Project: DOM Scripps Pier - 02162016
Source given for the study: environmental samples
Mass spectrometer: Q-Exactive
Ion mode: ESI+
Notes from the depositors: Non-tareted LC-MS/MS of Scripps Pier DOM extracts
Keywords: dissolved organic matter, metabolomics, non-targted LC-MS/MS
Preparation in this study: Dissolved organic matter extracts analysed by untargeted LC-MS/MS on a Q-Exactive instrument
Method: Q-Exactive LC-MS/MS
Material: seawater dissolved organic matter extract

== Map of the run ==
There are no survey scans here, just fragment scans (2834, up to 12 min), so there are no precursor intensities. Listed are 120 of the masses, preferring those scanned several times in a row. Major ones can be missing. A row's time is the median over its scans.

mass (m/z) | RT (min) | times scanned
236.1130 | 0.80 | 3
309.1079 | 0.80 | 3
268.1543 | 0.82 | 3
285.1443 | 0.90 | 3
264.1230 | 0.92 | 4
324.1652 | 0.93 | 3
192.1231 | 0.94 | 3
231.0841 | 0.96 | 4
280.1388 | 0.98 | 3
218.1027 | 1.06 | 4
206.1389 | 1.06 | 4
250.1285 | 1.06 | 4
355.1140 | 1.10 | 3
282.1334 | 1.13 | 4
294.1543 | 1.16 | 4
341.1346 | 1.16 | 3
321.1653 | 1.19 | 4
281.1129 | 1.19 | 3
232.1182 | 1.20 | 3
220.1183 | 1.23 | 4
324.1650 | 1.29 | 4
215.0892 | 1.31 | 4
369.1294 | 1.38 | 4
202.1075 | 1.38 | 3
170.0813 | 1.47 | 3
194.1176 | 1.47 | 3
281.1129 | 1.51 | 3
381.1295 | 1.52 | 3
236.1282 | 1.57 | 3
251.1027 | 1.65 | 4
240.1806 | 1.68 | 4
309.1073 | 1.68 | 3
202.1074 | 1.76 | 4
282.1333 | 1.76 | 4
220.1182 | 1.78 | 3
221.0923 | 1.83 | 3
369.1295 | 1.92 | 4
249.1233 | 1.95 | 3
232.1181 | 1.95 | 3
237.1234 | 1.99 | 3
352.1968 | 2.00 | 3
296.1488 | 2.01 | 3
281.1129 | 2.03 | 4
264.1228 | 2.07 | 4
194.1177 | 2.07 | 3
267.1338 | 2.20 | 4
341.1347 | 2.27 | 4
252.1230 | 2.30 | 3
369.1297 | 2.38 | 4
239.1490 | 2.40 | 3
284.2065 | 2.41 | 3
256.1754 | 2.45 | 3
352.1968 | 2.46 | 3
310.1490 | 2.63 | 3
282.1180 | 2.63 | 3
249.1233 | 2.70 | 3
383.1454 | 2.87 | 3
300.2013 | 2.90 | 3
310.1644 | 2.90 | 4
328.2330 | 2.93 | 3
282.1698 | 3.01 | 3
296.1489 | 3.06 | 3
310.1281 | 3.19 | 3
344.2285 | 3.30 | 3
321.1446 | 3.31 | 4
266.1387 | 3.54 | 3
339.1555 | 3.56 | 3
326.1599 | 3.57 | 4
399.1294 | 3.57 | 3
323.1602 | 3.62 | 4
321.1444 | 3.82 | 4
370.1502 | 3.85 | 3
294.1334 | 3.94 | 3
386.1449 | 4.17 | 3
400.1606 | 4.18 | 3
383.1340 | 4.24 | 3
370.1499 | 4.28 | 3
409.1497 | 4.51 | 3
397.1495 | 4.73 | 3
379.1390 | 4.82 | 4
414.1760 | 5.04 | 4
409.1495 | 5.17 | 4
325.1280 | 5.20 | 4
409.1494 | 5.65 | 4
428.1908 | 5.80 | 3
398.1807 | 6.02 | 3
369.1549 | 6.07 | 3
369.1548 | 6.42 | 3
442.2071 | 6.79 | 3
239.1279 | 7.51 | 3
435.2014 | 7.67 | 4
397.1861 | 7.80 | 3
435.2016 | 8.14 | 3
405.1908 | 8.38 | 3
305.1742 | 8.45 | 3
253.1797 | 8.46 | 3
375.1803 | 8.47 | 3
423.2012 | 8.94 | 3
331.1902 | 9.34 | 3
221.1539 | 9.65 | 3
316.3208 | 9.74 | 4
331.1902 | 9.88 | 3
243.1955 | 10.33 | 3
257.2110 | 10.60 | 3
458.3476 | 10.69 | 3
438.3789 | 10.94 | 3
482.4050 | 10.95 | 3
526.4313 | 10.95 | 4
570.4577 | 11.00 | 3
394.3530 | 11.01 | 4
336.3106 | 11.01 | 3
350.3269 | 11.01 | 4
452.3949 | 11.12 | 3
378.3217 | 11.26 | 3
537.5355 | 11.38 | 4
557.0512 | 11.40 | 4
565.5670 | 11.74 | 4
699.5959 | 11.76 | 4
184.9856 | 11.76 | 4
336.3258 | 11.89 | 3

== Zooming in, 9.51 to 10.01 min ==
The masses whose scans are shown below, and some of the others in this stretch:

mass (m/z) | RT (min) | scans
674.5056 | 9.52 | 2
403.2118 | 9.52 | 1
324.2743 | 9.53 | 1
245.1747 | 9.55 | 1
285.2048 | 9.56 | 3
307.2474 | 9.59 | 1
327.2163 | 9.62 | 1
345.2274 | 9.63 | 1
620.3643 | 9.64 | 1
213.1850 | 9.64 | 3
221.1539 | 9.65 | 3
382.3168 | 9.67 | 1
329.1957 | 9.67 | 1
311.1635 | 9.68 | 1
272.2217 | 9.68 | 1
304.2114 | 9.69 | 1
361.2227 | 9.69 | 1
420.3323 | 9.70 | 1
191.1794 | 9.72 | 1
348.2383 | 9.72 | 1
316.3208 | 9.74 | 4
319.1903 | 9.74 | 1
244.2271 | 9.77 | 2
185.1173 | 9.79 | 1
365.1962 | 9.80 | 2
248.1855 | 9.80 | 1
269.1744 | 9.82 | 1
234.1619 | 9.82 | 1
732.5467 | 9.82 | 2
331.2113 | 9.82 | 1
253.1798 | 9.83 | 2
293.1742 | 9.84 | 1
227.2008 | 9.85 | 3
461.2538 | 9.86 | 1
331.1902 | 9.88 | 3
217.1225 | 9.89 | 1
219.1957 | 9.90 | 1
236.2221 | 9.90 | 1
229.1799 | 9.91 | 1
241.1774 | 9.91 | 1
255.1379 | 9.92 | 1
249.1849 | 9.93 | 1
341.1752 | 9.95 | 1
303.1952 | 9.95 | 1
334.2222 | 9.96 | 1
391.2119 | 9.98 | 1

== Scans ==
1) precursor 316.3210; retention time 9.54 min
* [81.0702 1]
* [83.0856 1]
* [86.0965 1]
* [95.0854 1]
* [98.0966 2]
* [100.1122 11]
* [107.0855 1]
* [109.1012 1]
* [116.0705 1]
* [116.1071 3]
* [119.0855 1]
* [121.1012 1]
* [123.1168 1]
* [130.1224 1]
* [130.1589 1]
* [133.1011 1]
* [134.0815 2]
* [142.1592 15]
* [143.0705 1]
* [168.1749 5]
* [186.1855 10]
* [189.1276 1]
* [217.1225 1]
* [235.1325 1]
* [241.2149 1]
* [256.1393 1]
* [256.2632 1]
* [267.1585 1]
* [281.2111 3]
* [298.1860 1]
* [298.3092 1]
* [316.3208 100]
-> Likely formula C19H41NO2 ([M+H]+, ion C19H42NO2+). Estimated probability 0.95.
Fragment ions: 81.0702 C6H9+; 86.0965 C5H12N+; 95.0854 C7H11+; 98.0966 C6H12N+; 100.1122 C6H14N+; 107.0855 C8H11+; 109.1012 C8H13+; 116.1071 C6H14NO+; 130.1224 C7H16NO+; 142.1592 C9H20N+; 168.1749 C11H22N+; 186.1855 C11H24NO+; 316.3208 C19H42NO2+ (precursor)
Structure candidates for C19H41NO2 [M+H]+, most likely first: 1-(dibutylamino)-3-octoxypropan-2-ol, CCCCCCCCOCC(O)CN(CCCC)CCCC 41%; not listed 59%

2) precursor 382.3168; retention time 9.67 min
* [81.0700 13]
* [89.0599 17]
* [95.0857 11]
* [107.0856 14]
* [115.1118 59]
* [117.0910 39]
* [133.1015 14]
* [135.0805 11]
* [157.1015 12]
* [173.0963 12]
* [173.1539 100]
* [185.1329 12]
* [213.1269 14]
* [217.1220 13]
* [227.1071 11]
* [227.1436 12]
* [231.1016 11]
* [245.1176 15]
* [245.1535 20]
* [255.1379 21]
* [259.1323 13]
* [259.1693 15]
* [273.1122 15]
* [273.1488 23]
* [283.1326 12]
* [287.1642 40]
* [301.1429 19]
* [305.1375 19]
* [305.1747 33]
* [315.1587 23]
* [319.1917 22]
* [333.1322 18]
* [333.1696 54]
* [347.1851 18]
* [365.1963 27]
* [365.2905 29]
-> Composition C19H44NO6+; not identified further. This scan alone may not settle the call. Much of the strong signal is not assigned to this ion.

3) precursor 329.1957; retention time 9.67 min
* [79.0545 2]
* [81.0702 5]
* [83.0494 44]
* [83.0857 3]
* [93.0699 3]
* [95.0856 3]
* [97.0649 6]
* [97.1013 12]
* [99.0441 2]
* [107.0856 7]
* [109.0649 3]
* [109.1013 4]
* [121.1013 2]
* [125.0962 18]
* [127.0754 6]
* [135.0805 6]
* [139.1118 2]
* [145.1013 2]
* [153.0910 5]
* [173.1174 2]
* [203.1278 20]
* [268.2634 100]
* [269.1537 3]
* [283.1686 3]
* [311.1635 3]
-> Low-mass fragments fit 135.0805 C9H11O+, 127.0754 C7H11O2+, 125.0962 C8H13O+, 107.0856 C8H11+, 97.1013 C7H13+, 97.0649 C6H9O+, 83.0494 C5H7O+. No formula scored well. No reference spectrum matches.

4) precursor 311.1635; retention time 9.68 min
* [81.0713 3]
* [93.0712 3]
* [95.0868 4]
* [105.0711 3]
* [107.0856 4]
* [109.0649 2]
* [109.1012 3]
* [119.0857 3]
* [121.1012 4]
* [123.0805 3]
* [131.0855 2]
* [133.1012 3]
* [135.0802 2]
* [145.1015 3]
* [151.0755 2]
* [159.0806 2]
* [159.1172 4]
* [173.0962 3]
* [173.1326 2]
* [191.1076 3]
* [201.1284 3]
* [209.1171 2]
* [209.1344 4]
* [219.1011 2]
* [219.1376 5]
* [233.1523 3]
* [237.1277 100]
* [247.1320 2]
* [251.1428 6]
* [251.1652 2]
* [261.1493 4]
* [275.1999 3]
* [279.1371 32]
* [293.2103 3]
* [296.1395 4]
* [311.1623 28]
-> Composition C20H23O3+; not identified further. Estimated probability 1.00.
Fragment ions: 219.1376 C14H19O2+ loss of C6H4O; 237.1277 C17H17O+ loss of C3H6O2; 251.1428 C18H19O+ loss of C2H4O2; 261.1493 C16H21O3+ loss of C4H2; 311.1623 C20H23O3+ (precursor)

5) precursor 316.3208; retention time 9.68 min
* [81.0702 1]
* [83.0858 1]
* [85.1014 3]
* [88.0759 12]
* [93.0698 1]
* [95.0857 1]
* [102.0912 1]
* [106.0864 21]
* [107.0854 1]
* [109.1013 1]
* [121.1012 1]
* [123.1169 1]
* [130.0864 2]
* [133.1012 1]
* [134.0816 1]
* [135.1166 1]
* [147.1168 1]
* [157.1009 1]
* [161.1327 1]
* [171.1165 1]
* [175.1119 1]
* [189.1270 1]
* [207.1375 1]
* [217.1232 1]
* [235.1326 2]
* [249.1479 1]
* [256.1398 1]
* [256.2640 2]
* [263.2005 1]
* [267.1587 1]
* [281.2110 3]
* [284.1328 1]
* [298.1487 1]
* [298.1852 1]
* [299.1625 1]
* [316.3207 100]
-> Best ion formula, uncertain: C19H42NO2+. This scan alone may not settle the call. Estimated probability 0.86.
Fragment ions: 81.0702 C6H9+; 85.1014 C6H13+; 95.0857 C7H11+; 107.0854 C8H11+; 109.1013 C8H13+; 256.2640 C16H34NO+ loss of C3H8O; 316.3207 C19H42NO2+ (precursor)

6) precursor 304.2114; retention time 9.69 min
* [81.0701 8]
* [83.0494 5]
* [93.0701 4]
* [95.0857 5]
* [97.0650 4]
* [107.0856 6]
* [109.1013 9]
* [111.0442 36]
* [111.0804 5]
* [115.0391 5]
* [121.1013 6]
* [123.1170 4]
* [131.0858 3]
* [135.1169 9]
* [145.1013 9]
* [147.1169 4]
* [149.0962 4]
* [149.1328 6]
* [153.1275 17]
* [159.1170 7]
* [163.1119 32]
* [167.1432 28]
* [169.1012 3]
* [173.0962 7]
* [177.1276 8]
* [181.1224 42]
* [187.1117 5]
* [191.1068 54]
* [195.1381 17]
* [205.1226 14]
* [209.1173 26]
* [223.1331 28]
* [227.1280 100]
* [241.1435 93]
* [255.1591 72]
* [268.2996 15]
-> Likely formula C15H26O5 ([M+NH4]+, ion C15H30NO5+). Estimated probability 0.90.
Fragment ions: 81.0701 C6H9+; 83.0494 C5H7O+; 95.0857 C7H11+; 107.0856 C8H11+; 109.1013 C8H13+; 111.0442 C6H7O2+; 111.0804 C7H11O+; 115.0391 C5H7O3+; 121.1013 C9H13+; 123.1170 C9H15+; 135.1169 C10H15+; 145.1013 C11H13+; 147.1169 C11H15+; 149.1328 C11H17+; 153.1275 C10H17O+; 159.1170 C12H15+; 163.1119 C11H15O+; 167.1432 C11H19O+; 173.0962 C12H13O+; 177.1276 C12H17O+; 187.1117 C13H15O+; 191.1068 C12H15O2+; 195.1381 C12H19O2+; 205.1226 C13H17O2+; 209.1173 C12H17O3+; 223.1331 C13H19O3+; 227.1280 C12H19O4+; 241.1435 C13H21O4+; 255.1591 C14H23O4+

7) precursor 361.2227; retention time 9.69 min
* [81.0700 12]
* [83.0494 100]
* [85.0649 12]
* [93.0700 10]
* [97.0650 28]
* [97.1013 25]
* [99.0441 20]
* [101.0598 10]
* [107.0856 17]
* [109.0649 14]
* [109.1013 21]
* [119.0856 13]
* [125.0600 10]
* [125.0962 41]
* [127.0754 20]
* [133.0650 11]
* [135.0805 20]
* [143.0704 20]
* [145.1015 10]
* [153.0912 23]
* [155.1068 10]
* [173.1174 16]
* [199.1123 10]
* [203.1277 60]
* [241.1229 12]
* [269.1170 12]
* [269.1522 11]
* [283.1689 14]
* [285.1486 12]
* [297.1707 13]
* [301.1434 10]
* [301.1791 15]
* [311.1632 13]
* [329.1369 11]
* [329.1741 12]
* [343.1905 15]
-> Candidate ion formulas, none certain: C18H33O7+, score 0.52. If right, neutral C18H32O7, [M+H]+. Under C18H33O7+: fragment formulas: 297.1707 C16H25O5+, 203.1277 C10H19O4+, 173.1174 C9H17O3+, 155.1068 C9H15O2+, 153.0912 C9H13O2+, 145.1015 C11H13+, 143.0704 C7H11O3+, 135.0805 C9H11O+, 133.0650 C9H9O+, 127.0754 C7H11O2+, 125.0962 C8H13O+, 125.0600 C7H9O2+, 119.0856 C9H11+, 109.1013 C8H13+, 109.0649 C7H9O+, 107.0856 C8H11+, 101.0598 C5H9O2+, 99.0441 C5H7O2+, 97.1013 C7H13+, 97.0650 C6H9O+, 93.0700 C7H9+, 85.0649 C5H9O+, 83.0494 C5H7O+, 81.0700 C6H9+. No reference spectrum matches.

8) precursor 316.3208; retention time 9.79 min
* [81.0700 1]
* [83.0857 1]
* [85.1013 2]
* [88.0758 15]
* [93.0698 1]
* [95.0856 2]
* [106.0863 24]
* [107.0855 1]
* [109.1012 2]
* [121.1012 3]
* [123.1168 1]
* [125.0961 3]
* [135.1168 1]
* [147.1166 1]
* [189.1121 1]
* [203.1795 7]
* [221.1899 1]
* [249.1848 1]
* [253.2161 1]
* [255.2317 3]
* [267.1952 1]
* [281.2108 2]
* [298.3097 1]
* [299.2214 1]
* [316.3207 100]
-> Composition C19H42NO2+; not identified further. Estimated probability 0.91.
Fragment ions: 81.0700 C6H9+; 85.1013 C6H13+; 95.0856 C7H11+; 109.1012 C8H13+; 121.1012 C9H13+; 123.1168 C9H15+; 125.0961 C8H13O+; 298.3097 C19H40NO+ loss of H2O; 316.3207 C19H42NO2+ (precursor)

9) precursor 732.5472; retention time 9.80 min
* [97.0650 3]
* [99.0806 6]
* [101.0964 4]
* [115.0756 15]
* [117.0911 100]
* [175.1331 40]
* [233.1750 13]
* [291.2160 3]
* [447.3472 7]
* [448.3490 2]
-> [M+NH4]+ of C36H74O13, probably PPG (12), CC(O)COC(C)COC(C)COC(C)COC(C)COC(C)COC(C)COC(C)COC(C)COC(C)COC(C)COC(C)CO. Estimated probability 0.89. Class: Organooxygen compounds.
Fragment ions: 99.0806 C6H11O+; 115.0756 C6H11O2+; 117.0911 C6H13O2+; 175.1331 C9H19O3+; 233.1750 C12H25O4+
Structure candidates for C36H74O13 [M+NH4]+, most likely first: PPG (12), CC(O)COC(C)COC(C)COC(C)COC(C)COC(C)COC(C)COC(C)COC(C)COC(C)COC(C)COC(C)CO 89%; not listed 11%

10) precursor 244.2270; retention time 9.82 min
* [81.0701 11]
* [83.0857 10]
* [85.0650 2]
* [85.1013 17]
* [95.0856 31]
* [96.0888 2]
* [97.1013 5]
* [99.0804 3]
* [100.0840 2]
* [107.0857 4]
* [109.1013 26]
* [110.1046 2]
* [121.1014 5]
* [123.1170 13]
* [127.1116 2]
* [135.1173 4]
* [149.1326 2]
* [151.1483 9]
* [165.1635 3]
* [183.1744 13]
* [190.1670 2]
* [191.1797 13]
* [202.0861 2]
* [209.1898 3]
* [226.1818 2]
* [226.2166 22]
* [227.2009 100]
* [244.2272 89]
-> Likely N-lauroylethanolamine, CCCCCCCCCCCC(=O)NCCO or a close isomer (C14H29NO2, [M+H]+). Estimated probability 0.71. Class: Organonitrogen compounds.
Fragment ions: 81.0701 C6H9+; 83.0857 C6H11+; 85.1013 C6H13+; 95.0856 C7H11+; 97.1013 C7H13+; 109.1013 C8H13+; 121.1014 C9H13+; 123.1170 C9H15+; 151.1483 C11H19+; 183.1744 C12H23O+ loss of C2H7NO; 191.1797 C14H23+ loss of 2 H2O + NH3; 226.2166 C14H28NO+ loss of H2O; 227.2009 C14H27O2+ loss of NH3; 244.2272 C14H30NO2+ (precursor)

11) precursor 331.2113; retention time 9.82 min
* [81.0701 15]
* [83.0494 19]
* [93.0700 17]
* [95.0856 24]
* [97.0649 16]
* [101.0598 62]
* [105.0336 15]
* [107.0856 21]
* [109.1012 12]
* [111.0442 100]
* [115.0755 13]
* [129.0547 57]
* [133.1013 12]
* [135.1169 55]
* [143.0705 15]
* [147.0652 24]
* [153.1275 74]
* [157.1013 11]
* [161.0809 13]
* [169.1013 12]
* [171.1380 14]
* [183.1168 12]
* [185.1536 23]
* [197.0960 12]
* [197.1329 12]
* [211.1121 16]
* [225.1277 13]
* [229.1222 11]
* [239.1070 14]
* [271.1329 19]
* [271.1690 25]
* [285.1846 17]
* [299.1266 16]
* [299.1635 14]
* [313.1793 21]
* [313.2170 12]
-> Likely formula C17H30O6 ([M+H]+, ion C17H31O6+). Estimated probability 0.94. Class: Fatty Acyls.
Fragment ions: 81.0701 C6H9+; 83.0494 C5H7O+; 93.0700 C7H9+; 95.0856 C7H11+; 97.0649 C6H9O+; 101.0598 C5H9O2+; 105.0336 C7H5O+; 107.0856 C8H11+; 109.1012 C8H13+; 111.0442 C6H7O2+; 115.0755 C6H11O2+; 129.0547 C6H9O3+; 133.1013 C10H13+; 135.1169 C10H15+; 143.0705 C7H11O3+; 147.0652 C6H11O4+; 153.1275 C10H17O+; 157.1013 C12H13+; 161.0809 C7H13O4+; 169.1013 C13H13+; 171.1380 C10H19O2+; 183.1168 C14H15+; 185.1536 C11H21O2+; 197.1329 C15H17+; 229.1222 C15H17O2+

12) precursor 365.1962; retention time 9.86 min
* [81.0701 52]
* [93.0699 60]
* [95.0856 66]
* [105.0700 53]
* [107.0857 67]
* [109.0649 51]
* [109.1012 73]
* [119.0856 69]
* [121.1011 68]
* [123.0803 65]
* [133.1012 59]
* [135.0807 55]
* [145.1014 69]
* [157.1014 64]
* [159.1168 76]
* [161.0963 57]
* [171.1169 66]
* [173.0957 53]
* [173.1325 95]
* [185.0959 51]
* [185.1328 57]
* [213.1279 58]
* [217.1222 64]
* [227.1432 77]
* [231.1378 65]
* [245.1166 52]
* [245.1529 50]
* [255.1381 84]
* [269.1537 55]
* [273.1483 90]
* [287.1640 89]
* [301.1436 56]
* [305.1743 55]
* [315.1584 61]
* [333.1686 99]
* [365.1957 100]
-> Likely formula C20H28O6 ([M+H]+, ion C20H29O6+). Estimated probability 0.71.
Fragment ions: 81.0701 C6H9+; 93.0699 C7H9+; 95.0856 C7H11+; 105.0700 C8H9+; 107.0857 C8H11+; 109.0649 C7H9O+; 109.1012 C8H13+; 119.0856 C9H11+; 121.1011 C9H13+; 123.0803 C8H11O+; 133.1012 C10H13+; 135.0807 C9H11O+; 145.1014 C11H13+; 157.1014 C12H13+; 159.1168 C12H15+; 161.0963 C11H13O+; 171.1169 C13H15+; 173.0957 C12H13O+; 173.1325 C13H17+; 185.0959 C13H13O+; 185.1328 C14H17+; 213.1279 C15H17O+; 217.1222 C14H17O2+; 227.1432 C16H19O+; 231.1378 C15H19O2+; 245.1166 C15H17O3+; 245.1529 C16H21O2+; 255.1381 C17H19O2+; 269.1537 C18H21O2+; 273.1483 C17H21O3+ loss of C3H8O3; 287.1640 C18H23O3+ loss of C2H6O3; 301.1436 C18H21O4+; 305.1743 C18H25O4+ loss of C2H4O2; 315.1584 C19H23O4+; 365.1957 C20H29O6+ (precursor)

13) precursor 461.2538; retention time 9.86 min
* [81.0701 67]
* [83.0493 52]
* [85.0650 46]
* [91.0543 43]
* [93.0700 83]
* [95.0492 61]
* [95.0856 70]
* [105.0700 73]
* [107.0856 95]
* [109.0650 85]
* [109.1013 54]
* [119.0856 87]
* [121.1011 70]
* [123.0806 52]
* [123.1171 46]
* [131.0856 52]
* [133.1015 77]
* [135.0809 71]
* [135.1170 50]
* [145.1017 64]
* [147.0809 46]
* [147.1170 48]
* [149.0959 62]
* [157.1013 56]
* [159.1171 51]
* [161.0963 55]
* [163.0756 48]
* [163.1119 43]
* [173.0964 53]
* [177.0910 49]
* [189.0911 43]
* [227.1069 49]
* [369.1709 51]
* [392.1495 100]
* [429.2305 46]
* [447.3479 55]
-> Best ion formula, uncertain: C26H37O7+. Estimated probability 0.89.
Fragment ions: 81.0701 C6H9+; 83.0493 C5H7O+; 85.0650 C5H9O+; 91.0543 C7H7+; 93.0700 C7H9+; 95.0492 C6H7O+; 95.0856 C7H11+; 105.0700 C8H9+; 107.0856 C8H11+; 109.0650 C7H9O+; 109.1013 C8H13+; 119.0856 C9H11+; 121.1011 C9H13+; 123.0806 C8H11O+; 123.1171 C9H15+; 131.0856 C10H11+; 133.1015 C10H13+; 135.0809 C9H11O+; 135.1170 C10H15+; 145.1017 C11H13+; 147.0809 C10H11O+; 147.1170 C11H15+; 149.0959 C10H13O+; 157.1013 C12H13+; 159.1171 C12H15+; 161.0963 C11H13O+; 163.0756 C10H11O2+; 163.1119 C11H15O+; 173.0964 C12H13O+; 177.0910 C11H13O2+; 189.0911 C12H13O2+; 227.1069 C15H15O2+

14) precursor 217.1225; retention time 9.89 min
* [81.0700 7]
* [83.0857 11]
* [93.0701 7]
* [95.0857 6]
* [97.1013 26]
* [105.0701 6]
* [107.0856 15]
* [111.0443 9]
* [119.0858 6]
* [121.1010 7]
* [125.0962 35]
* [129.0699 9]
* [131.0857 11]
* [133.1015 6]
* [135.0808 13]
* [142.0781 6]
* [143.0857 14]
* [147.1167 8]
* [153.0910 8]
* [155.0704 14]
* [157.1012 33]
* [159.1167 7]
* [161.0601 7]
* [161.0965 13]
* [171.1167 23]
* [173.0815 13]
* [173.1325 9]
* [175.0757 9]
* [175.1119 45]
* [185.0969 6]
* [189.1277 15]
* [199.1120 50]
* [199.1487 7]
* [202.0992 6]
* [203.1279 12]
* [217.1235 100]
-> Composition C14H17O2+; not identified further. Estimated probability 1.00.
Fragment ions: 81.0700 C6H9+; 83.0857 C6H11+; 93.0701 C7H9+; 95.0857 C7H11+; 97.1013 C7H13+; 105.0701 C8H9+; 107.0856 C8H11+; 111.0443 C6H7O2+; 119.0858 C9H11+ loss of C5H6O2; 121.1010 C9H13+ loss of C5H4O2; 125.0962 C8H13O+ loss of C6H4O; 129.0699 C10H9+ loss of C4H8O2; 131.0857 C10H11+ loss of C4H6O2; 133.1015 C10H13+ loss of C4H4O2; 135.0808 C9H11O+ loss of C5H6O; 142.0781 C11H10+•; 143.0857 C11H11+ loss of C3H6O2; 147.1167 C11H15+ loss of C3H2O2; 153.0910 C9H13O2+ loss of C5H4; 157.1012 C12H13+ loss of C2H4O2; 159.1167 C12H15+ loss of C2H2O2; 161.0601 C10H9O2+ loss of C4H8; 161.0965 C11H13O+ loss of C3H4O; 171.1167 C13H15+ loss of CH2O2; 173.1325 C13H17+ loss of CO2; 175.0757 C11H11O2+ loss of C3H6; 175.1119 C12H15O+ loss of C2H2O; 185.0969 C13H13O+ loss of CH4O; 189.1277 C13H17O+ loss of CO; 199.1120 C14H15O+ loss of H2O; 202.0992 C13H14O2+•; 217.1235 C14H17O2+ (precursor)

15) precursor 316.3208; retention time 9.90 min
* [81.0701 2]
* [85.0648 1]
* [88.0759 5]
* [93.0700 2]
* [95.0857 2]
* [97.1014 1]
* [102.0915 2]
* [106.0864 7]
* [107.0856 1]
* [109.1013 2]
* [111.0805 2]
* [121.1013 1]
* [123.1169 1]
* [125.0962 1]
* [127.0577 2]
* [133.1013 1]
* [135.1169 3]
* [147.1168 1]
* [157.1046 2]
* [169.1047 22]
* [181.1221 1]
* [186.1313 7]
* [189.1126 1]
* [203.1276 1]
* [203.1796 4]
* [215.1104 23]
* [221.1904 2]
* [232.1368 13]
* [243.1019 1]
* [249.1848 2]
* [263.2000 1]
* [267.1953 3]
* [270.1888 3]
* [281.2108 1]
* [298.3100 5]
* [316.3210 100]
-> Composition C19H42NO2+; not identified further.

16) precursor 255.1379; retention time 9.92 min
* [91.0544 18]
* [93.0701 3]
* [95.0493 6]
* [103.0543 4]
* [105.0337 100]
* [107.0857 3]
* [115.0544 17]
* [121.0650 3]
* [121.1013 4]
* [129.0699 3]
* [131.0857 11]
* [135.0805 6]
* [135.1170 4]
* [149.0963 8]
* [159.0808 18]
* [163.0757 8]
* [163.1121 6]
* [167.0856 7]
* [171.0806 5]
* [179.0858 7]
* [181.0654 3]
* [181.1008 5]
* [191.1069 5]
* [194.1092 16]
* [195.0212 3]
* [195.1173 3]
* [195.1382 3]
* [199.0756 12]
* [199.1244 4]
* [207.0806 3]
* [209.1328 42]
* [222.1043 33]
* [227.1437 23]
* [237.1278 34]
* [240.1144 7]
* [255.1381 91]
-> Composition C17H19O2+; not identified further. Estimated probability 1.00.
Fragment ions: 91.0544 C7H7+; 95.0493 C6H7O+; 105.0337 C7H5O+; 115.0544 C9H7+; 131.0857 C10H11+; 135.0805 C9H11O+; 149.0963 C10H13O+; 159.0808 C11H11O+ loss of C6H8O; 163.0757 C10H11O2+ loss of C7H8; 163.1121 C11H15O+ loss of C6H4O; 167.0856 C13H11+ loss of C4H8O2; 171.0806 C12H11O+ loss of C5H8O; 179.0858 C14H11+ loss of C3H8O2; 181.1008 C14H13+ loss of C3H6O2; 191.1069 C12H15O2+ loss of C5H4; 194.1092 C15H14+•; 199.0756 C13H11O2+ loss of C4H8; 209.1328 C16H17+ loss of CH2O2; 222.1043 C16H14O+•; 227.1437 C16H19O+ loss of CO; 237.1278 C17H17O+ loss of H2O; 255.1381 C17H19O2+ (precursor)

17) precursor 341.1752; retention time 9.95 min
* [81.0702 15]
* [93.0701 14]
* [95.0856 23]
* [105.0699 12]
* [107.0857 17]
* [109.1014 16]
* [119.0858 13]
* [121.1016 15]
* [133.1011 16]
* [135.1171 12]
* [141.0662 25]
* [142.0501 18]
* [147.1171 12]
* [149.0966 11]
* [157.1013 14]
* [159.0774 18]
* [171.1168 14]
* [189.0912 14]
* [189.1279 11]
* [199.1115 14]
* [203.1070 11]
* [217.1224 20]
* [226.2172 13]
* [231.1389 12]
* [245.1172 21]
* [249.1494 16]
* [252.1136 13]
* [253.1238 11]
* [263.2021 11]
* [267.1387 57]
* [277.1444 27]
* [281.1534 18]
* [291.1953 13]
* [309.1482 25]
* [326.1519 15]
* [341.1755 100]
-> Composition C21H25O4+; not identified further. Estimated probability 1.00.
Fragment ions: 81.0702 C6H9+; 93.0701 C7H9+; 95.0856 C7H11+; 105.0699 C8H9+; 107.0857 C8H11+; 109.1014 C8H13+; 119.0858 C9H11+; 121.1016 C9H13+; 133.1011 C10H13+; 135.1171 C10H15+; 147.1171 C11H15+; 149.0966 C10H13O+; 157.1013 C12H13+; 171.1168 C13H15+; 189.0912 C12H13O2+; 189.1279 C13H17O+; 199.1115 C14H15O+; 203.1070 C13H15O2+; 217.1224 C14H17O2+; 231.1389 C15H19O2+; 245.1172 C15H17O3+ loss of C6H8O; 249.1494 C15H21O3+ loss of C6H4O; 267.1387 C18H19O2+ loss of C3H6O2; 277.1444 C16H21O4+ loss of C5H4; 281.1534 C19H21O2+ loss of C2H4O2; 309.1482 C20H21O3+ loss of CH4O; 326.1519 C20H22O4+•; 341.1755 C21H25O4+ (precursor)

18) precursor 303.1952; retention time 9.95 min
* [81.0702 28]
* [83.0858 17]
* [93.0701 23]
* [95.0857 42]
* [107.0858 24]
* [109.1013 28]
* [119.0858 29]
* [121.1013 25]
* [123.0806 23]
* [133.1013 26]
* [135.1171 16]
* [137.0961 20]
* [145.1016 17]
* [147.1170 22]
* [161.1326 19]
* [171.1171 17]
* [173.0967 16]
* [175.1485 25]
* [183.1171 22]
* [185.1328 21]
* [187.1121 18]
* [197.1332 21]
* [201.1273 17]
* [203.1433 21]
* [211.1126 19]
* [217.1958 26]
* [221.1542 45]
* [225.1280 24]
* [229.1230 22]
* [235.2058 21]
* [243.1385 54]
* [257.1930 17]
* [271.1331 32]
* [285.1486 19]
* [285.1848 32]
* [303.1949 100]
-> Composition C19H27O3+; not identified further. Estimated probability 1.00.
Fragment ions: 81.0702 C6H9+; 83.0858 C6H11+; 93.0701 C7H9+; 95.0857 C7H11+; 107.0858 C8H11+; 109.1013 C8H13+; 119.0858 C9H11+; 121.1013 C9H13+; 123.0806 C8H11O+; 133.1013 C10H13+; 135.1171 C10H15+; 137.0961 C9H13O+; 145.1016 C11H13+; 147.1170 C11H15+; 161.1326 C12H17+; 171.1171 C13H15+; 173.0967 C12H13O+; 175.1485 C13H19+; 183.1171 C14H15+; 185.1328 C14H17+; 187.1121 C13H15O+; 197.1332 C15H17+; 201.1273 C14H17O+; 203.1433 C14H19O+; 217.1958 C16H25+ loss of C3H2O3; 221.1542 C14H21O2+ loss of C5H6O; 225.1280 C16H17O+; 229.1230 C15H17O2+ loss of C4H10O; 243.1385 C16H19O2+ loss of C3H8O; 285.1848 C19H25O2+ loss of H2O; 303.1949 C19H27O3+ (precursor)

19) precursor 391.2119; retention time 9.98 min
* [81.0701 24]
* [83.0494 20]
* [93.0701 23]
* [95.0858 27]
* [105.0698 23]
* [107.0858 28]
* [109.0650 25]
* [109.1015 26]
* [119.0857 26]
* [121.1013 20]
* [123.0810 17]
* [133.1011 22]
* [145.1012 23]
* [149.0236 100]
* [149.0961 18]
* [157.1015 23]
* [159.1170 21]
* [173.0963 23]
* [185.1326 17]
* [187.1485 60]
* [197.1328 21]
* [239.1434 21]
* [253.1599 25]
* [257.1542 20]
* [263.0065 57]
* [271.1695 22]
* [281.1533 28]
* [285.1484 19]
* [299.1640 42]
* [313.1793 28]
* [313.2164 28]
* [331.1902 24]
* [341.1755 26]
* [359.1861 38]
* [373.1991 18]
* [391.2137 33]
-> Likely formula C22H30O6 ([M+H]+, ion C22H31O6+). Estimated probability 0.83.
Fragment ions: 81.0701 C6H9+; 83.0494 C5H7O+; 93.0701 C7H9+; 95.0858 C7H11+; 105.0698 C8H9+; 107.0858 C8H11+; 109.0650 C7H9O+; 109.1015 C8H13+; 119.0857 C9H11+; 121.1013 C9H13+; 123.0810 C8H11O+; 133.1011 C10H13+; 145.1012 C11H13+; 149.0236 C8H5O3+; 149.0961 C10H13O+; 157.1015 C12H13+; 159.1170 C12H15+; 173.0963 C12H13O+; 185.1326 C14H17+; 187.1485 C14H19+; 197.1328 C15H17+; 239.1434 C17H19O+; 253.1599 C18H21O+; 257.1542 C17H21O2+; 271.1695 C18H23O2+; 281.1533 C19H21O2+; 285.1484 C18H21O3+; 299.1640 C19H23O3+ loss of C3H8O3; 313.1793 C20H25O3+ loss of C2H6O3; 313.2164 C21H29O2+ loss of CH2O4; 331.1902 C20H27O4+ loss of C2H4O2; 341.1755 C21H25O4+; 359.1861 C21H27O5+ loss of CH4O; 391.2137 C22H31O6+ (precursor)

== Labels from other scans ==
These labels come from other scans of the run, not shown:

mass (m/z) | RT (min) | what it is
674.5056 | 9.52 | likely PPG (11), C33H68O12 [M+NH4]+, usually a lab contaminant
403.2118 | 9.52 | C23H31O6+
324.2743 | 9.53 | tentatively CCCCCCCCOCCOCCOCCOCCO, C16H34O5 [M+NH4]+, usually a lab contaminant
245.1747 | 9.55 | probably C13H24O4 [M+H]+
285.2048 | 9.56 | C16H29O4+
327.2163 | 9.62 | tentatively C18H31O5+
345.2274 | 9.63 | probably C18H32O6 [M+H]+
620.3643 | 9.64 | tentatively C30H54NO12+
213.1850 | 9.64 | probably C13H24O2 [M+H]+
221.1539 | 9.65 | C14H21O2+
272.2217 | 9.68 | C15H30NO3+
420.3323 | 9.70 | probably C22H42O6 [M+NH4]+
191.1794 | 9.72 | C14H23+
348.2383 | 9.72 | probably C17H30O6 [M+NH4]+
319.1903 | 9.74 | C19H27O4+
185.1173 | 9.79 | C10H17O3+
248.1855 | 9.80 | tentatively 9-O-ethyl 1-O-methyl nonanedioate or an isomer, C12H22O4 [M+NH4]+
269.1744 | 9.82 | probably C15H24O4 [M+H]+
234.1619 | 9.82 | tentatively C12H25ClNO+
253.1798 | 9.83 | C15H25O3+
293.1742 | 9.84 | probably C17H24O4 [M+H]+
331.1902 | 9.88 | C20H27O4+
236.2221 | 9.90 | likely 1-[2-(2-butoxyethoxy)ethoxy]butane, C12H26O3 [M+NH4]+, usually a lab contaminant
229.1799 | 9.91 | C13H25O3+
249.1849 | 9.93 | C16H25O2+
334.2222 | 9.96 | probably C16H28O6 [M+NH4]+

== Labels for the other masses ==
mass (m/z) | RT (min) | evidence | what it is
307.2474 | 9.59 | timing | probably [M+H]+ of the molecule that gives 324.2743 (tentatively CCCCCCCCOCCOCCOCCOCCO), usually a lab contaminant
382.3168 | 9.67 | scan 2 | probably C19H44NO6+ (the spectrum may be mixed)
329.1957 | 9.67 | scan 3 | not assigned
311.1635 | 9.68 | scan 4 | C20H23O3+
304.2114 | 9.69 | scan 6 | probably C15H26O5 [M+NH4]+
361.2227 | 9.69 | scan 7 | not assigned
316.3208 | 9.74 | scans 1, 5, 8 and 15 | probably C19H41NO2 [M+H]+
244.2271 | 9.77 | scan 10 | likely N-lauroylethanolamine or an isomer, C14H29NO2 [M+H]+
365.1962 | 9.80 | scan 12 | probably C20H28O6 [M+H]+
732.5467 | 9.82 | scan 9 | likely PPG (12), C36H74O13 [M+NH4]+, usually a lab contaminant
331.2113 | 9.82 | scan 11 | probably C17H30O6 [M+H]+
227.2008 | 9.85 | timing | probably [M+H-NH3]+ of the molecule that gives 244.2271 (likely N-lauroylethanolamine or an isomer)
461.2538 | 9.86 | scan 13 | tentatively C26H37O7+
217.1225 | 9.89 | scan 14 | C14H17O2+
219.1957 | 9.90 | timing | probably [M+H]+ of the molecule that gives 236.2221 (likely 1-[2-(2-butoxyethoxy)ethoxy]butane), usually a lab contaminant
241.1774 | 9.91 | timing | probably [M+Na]+ of the molecule that gives 236.2221 (likely 1-[2-(2-butoxyethoxy)ethoxy]butane), usually a lab contaminant
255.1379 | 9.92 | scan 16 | C17H19O2+
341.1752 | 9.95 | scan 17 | C21H25O4+
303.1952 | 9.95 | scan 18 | C19H27O3+
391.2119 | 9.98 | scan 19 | probably C22H30O6 [M+H]+

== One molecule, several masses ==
- At 9.53 min, 2 masses probably come from one molecule, tentatively CCCCCCCCOCCOCCOCCOCCO (C16H34O5), usually a lab contaminant: 324.2743 [M+NH4]+ and 307.2474 [M+H]+.
- At 9.77 min, 2 masses probably come from one molecule, likely N-lauroylethanolamine or an isomer (C14H29NO2): 244.2271 [M+H]+ and 227.2008 [M+H-NH3]+.
- At 9.90 min, 3 masses probably come from one molecule, likely 1-[2-(2-butoxyethoxy)ethoxy]butane (C12H26O3), usually a lab contaminant: 236.2221 [M+NH4]+, 219.1957 [M+H]+ and 241.1774 [M+Na]+.